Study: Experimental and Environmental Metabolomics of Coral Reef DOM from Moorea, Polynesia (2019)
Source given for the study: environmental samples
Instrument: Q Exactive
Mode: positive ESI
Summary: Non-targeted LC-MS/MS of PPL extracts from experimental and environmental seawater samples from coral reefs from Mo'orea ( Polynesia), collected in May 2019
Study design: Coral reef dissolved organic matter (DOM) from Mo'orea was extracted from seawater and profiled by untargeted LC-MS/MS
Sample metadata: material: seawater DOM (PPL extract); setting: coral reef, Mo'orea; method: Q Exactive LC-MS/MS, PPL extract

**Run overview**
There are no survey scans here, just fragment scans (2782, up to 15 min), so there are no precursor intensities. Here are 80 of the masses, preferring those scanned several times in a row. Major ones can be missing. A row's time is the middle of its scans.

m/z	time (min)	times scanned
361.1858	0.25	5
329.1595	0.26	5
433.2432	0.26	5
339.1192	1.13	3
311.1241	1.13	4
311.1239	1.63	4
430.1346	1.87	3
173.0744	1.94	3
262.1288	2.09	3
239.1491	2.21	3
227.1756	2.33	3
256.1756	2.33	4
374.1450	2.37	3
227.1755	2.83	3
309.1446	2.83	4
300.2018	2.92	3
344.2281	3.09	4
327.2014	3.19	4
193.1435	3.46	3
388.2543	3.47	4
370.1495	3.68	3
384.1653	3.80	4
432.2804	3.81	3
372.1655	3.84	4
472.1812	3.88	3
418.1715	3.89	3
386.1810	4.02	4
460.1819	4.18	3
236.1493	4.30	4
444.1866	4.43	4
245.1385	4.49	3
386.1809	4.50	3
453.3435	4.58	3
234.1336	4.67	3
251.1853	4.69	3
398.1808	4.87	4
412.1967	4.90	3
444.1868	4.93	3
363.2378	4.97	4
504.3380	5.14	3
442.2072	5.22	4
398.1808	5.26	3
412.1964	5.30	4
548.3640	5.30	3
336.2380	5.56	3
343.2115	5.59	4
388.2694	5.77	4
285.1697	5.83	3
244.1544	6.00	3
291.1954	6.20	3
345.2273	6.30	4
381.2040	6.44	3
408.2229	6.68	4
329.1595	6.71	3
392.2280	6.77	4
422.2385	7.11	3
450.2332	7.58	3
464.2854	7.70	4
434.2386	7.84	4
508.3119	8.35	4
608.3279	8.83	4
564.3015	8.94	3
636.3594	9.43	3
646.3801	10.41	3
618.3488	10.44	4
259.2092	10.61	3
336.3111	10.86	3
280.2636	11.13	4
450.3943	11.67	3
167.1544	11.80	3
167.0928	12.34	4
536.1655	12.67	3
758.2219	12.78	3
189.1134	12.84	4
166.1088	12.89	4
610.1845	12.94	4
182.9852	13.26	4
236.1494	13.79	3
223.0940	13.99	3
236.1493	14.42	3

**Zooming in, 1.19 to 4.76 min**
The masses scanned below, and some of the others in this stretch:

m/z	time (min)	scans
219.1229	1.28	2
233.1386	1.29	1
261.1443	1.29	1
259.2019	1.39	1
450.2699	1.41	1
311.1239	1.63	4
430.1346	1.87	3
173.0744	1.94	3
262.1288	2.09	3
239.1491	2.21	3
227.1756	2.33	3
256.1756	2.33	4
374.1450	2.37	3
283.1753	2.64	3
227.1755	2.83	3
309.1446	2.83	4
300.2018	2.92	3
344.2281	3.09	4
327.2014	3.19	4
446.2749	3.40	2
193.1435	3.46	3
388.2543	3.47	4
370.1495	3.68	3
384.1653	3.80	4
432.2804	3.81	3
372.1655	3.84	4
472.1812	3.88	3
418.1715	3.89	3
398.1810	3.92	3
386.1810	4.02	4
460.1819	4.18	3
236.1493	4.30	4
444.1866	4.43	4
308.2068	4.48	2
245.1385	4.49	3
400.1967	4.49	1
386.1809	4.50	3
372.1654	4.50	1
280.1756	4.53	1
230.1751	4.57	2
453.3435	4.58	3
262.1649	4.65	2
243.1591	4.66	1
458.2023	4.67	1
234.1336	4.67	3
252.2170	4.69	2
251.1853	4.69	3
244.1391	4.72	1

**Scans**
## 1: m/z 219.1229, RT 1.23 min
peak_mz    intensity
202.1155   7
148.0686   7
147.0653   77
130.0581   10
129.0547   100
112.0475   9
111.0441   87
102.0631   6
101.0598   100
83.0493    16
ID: Assigned product ions: 111.0441 C6H7O2+, 101.0598 C5H9O2+. Ion C10H19O5+, likely [M+H]+ of C10H18O5; structure open.
Possible structures for C10H18O5 [M+H]+ (probability): 6-(2-hydroxybutoxy)-6-oxohexanoic acid, CCC(O)COC(=O)CCCCC(=O)O: 0.07 | 6-(3-hydroxybutoxy)-6-oxohexanoic acid, CC(O)CCOC(=O)CCCCC(=O)O: 0.06 | AA-BD linear, O=C(O)CCCCC(=O)OCCCCO: 0.05 | other: 0.82

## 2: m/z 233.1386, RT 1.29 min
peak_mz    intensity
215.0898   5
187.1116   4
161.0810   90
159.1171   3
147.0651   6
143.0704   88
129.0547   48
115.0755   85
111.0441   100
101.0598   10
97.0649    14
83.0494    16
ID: Fragments: 161.0810 C7H13O4+, 143.0704 C7H11O3+, 115.0755 C6H11O2+, 111.0441 C6H7O2+, 97.0649 C6H9O+, 83.0494 C5H7O+. Ion C11H21O5+, likely [M+H]+ of C11H20O5; structure open.
Possible structures for C11H20O5 [M+H]+ (probability): 6-O-(4-hydroxybutyl) 1-O-methyl hexanedioate, COC(=O)CCCCC(=O)OCCCCO: 0.15 | 7-(4-hydroxybutoxy)-7-oxoheptanoic acid, O=C(O)CCCCCC(=O)OCCCCO: 0.15 | neopentyl glycol adipate, CC(C)(CO)COC(=O)CCCCC(=O)O: 0.03 | other: 0.67

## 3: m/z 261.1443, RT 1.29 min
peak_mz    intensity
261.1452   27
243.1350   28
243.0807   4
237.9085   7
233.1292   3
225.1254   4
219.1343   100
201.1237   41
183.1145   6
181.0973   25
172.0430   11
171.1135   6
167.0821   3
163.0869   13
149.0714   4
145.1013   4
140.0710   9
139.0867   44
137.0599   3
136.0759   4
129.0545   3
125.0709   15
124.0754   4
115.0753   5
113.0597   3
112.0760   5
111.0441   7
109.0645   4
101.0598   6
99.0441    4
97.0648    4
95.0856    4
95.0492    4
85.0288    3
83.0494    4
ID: Ion formula C11H21N2O5+; adduct and structure open.

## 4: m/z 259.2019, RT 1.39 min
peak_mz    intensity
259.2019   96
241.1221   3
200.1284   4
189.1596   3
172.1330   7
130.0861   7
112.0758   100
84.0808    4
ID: Fragments: 130.0861 C6H12NO2+, 112.0758 C6H10NO+. Ion formula C13H27N2O3+; adduct and structure open.

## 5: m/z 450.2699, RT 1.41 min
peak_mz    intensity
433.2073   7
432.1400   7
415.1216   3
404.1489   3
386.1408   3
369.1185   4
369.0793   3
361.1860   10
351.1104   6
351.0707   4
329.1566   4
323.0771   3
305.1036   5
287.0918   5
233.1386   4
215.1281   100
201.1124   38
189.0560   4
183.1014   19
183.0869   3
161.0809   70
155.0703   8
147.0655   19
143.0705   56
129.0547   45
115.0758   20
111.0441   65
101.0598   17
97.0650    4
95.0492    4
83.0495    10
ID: Assigned ions: 215.1281 C11H19O4+, 161.0809 C7H13O4+. Ion C21H40NO9+, likely [M+NH4]+ of C21H36O9; structure open.

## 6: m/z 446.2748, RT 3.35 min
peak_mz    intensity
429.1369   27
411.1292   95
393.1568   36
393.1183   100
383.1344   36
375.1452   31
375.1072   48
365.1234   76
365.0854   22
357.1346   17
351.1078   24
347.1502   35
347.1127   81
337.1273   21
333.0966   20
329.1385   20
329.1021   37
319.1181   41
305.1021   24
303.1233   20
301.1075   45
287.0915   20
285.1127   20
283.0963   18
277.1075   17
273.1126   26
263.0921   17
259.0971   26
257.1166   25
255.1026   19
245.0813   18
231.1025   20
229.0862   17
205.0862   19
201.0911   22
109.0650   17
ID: Ion formula probably C22H40NO8+. This scan alone may not settle the call. Some main peaks are unassigned, so the spectrum may be mixed.

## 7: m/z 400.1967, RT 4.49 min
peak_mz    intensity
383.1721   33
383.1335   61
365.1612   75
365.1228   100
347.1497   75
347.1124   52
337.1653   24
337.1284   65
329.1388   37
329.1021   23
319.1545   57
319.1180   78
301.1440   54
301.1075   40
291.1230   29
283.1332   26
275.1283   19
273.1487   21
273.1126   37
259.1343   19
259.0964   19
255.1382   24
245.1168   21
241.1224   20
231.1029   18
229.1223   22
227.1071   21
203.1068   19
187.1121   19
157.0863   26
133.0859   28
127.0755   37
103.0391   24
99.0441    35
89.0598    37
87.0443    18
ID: Peaks explained: 347.1497 C19H23O6+, 337.1284 C17H21O7+, 319.1545 C18H23O5+, 319.1180 C17H19O6+, 301.1440 C18H21O4+, 301.1075 C17H17O5+. Ion C19H30NO8+, likely [M+NH4]+ of C19H26O8; structure open.

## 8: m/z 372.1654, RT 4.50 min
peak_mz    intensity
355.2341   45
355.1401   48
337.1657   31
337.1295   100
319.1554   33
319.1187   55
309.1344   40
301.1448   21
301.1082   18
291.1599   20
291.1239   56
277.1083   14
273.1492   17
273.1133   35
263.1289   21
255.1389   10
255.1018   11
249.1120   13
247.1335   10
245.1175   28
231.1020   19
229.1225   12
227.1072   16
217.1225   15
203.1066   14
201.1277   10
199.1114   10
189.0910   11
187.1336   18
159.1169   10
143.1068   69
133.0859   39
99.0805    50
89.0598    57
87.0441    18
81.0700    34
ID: Fragments: 319.1187 C17H19O6+, 291.1239 C16H19O5+, 143.1068 C8H15O2+, 89.0598 C4H9O2+. Ion C17H26NO8+, likely [M+NH4]+ of C17H22O8; structure open.

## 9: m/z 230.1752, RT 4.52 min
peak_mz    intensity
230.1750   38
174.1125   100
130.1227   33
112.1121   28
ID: Fragment formulas: 174.1125 C8H16NO3+, 130.1227 C7H16NO+, 112.1121 C7H14N+. [M+H]+ of C12H23NO3, probably Icaridin, CCC(C)OC(=O)N1CCCCC1CCO.
Possible structures for C12H23NO3 [M+H]+ (probability): Icaridin, CCC(C)OC(=O)N1CCCCC1CCO: 0.81 | other: 0.19

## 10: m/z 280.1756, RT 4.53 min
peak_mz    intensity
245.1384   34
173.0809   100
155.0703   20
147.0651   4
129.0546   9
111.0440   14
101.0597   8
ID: Fragment formulas: 245.1384 C12H21O5+, 111.0440 C6H7O2+. Ion C12H26NO6+, likely [M+NH4]+ of C12H22O6; structure open. Some main peaks are unassigned, so the spectrum may be mixed.

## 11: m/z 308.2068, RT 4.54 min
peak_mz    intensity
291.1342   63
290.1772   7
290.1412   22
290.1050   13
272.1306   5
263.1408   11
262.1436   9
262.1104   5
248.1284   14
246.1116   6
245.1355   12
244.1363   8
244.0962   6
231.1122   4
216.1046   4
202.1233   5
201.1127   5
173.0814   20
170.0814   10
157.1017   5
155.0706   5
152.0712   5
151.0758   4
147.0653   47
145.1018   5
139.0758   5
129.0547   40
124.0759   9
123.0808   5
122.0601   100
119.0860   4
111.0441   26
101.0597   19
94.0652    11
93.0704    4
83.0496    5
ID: Ion formula C14H30NO6+; adduct and structure open. This scan alone may not settle the call.

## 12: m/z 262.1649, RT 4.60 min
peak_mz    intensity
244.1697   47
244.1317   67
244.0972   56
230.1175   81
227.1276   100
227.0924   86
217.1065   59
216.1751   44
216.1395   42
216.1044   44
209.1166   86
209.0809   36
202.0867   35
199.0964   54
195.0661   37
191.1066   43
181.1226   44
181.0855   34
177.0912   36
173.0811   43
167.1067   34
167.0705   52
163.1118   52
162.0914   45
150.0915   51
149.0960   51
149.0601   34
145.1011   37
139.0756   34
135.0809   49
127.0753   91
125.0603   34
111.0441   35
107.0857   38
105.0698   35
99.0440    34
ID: Peaks explained: 227.1276 C12H19O4+, 127.0753 C7H11O2+. Ion formula probably C12H24NO5+.

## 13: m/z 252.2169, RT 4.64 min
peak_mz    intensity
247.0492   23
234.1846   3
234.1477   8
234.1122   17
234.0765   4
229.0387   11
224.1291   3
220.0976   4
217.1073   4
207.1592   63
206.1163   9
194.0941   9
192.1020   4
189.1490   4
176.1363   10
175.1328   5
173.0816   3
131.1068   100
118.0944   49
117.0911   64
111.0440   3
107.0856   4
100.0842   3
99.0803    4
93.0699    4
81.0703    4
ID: Ion C12H30NO4+, likely [M+NH4]+ of C12H26O4; structure open. This scan alone may not settle the call.

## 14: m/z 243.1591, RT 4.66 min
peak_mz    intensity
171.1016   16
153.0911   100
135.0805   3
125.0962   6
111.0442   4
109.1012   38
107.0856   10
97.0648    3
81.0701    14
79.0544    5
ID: Peaks explained: 171.1016 C9H15O3+, 153.0911 C9H13O2+, 109.1012 C8H13+. Ion C13H23O4+, likely [M+H]+ of C13H22O4; structure open.

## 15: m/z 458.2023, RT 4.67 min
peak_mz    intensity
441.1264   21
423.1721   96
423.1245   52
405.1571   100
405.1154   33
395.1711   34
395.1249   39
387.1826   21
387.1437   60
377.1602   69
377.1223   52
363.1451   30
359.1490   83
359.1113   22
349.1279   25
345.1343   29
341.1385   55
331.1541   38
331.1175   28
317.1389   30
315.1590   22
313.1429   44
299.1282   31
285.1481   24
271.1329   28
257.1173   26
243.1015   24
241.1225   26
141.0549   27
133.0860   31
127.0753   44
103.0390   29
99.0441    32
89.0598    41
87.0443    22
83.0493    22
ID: Assigned ions: 377.1602 C20H25O7+, 359.1490 C20H23O6+. Ion C21H32NO10+, likely [M+NH4]+ of C21H28O10; structure open.

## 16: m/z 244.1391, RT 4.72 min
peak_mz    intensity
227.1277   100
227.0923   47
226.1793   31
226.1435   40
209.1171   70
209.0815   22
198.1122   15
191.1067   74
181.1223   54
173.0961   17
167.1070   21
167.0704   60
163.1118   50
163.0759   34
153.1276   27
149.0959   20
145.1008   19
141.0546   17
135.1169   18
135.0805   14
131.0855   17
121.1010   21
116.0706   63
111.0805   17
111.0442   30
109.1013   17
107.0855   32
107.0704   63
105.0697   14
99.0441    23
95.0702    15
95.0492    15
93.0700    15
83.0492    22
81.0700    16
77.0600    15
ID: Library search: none. Formula: undetermined. By mass alone: 107.0704 C4H11O3+, 77.0600 C3H9O2+.

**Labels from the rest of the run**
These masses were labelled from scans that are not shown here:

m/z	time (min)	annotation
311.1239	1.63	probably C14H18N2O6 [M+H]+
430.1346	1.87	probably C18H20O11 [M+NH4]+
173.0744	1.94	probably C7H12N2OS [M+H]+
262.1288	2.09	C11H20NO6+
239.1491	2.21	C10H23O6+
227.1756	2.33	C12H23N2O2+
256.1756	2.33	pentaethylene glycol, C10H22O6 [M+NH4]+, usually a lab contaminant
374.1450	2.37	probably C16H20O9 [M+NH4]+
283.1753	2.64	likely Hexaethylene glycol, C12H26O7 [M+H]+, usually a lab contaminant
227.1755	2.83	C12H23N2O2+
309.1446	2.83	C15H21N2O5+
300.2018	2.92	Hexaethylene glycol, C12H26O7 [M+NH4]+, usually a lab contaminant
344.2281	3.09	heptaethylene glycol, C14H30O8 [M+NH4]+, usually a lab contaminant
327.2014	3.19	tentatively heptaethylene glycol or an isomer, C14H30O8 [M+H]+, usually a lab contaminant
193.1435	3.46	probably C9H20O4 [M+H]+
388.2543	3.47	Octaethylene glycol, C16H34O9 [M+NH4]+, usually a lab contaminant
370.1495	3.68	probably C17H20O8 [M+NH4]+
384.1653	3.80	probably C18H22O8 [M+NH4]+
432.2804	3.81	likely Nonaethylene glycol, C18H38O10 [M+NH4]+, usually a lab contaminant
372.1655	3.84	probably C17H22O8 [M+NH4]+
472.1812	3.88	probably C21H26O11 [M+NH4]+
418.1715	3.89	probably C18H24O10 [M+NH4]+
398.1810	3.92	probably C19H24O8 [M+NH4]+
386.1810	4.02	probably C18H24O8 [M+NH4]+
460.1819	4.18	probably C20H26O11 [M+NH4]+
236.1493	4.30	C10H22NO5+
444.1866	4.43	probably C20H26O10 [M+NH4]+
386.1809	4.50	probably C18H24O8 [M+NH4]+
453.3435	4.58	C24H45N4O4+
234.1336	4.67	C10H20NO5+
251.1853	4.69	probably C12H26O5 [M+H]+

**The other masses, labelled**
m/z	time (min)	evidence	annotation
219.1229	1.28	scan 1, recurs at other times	probably C10H18O5 [M+H]+ (perhaps background, or a peak's tail)
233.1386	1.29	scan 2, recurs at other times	probably C11H20O5 [M+H]+ (perhaps background, or a peak's tail)
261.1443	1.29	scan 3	C11H21N2O5+
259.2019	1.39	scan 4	C13H27N2O3+
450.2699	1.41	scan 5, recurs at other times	probably C21H36O9 [M+NH4]+ (perhaps background, or a peak's tail)
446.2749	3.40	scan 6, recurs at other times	tentatively C22H40NO8+ (the spectrum may be mixed) (perhaps background, or a peak's tail)
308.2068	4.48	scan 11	probably C14H30NO6+
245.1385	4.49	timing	probably [M+H-H2O]+ of the molecule that gives 280.1756 (C12H22O6)
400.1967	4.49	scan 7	probably C19H26O8 [M+NH4]+
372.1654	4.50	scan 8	probably C17H22O8 [M+NH4]+
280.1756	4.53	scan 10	probably C12H22O6 [M+NH4]+ (the spectrum may be mixed)
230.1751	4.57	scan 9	likely Icaridin, C12H23NO3 [M+H]+
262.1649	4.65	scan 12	tentatively C12H24NO5+
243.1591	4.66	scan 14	probably C13H22O4 [M+H]+
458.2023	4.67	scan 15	probably C21H28O10 [M+NH4]+
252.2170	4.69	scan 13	probably C12H26O4 [M+NH4]+
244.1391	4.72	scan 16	no label

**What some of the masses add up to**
- At 4.53 min, 2 masses probably come from one molecule, C12H22O6: 280.1756 [M+NH4]+ and 245.1385 [M+H-H2O]+.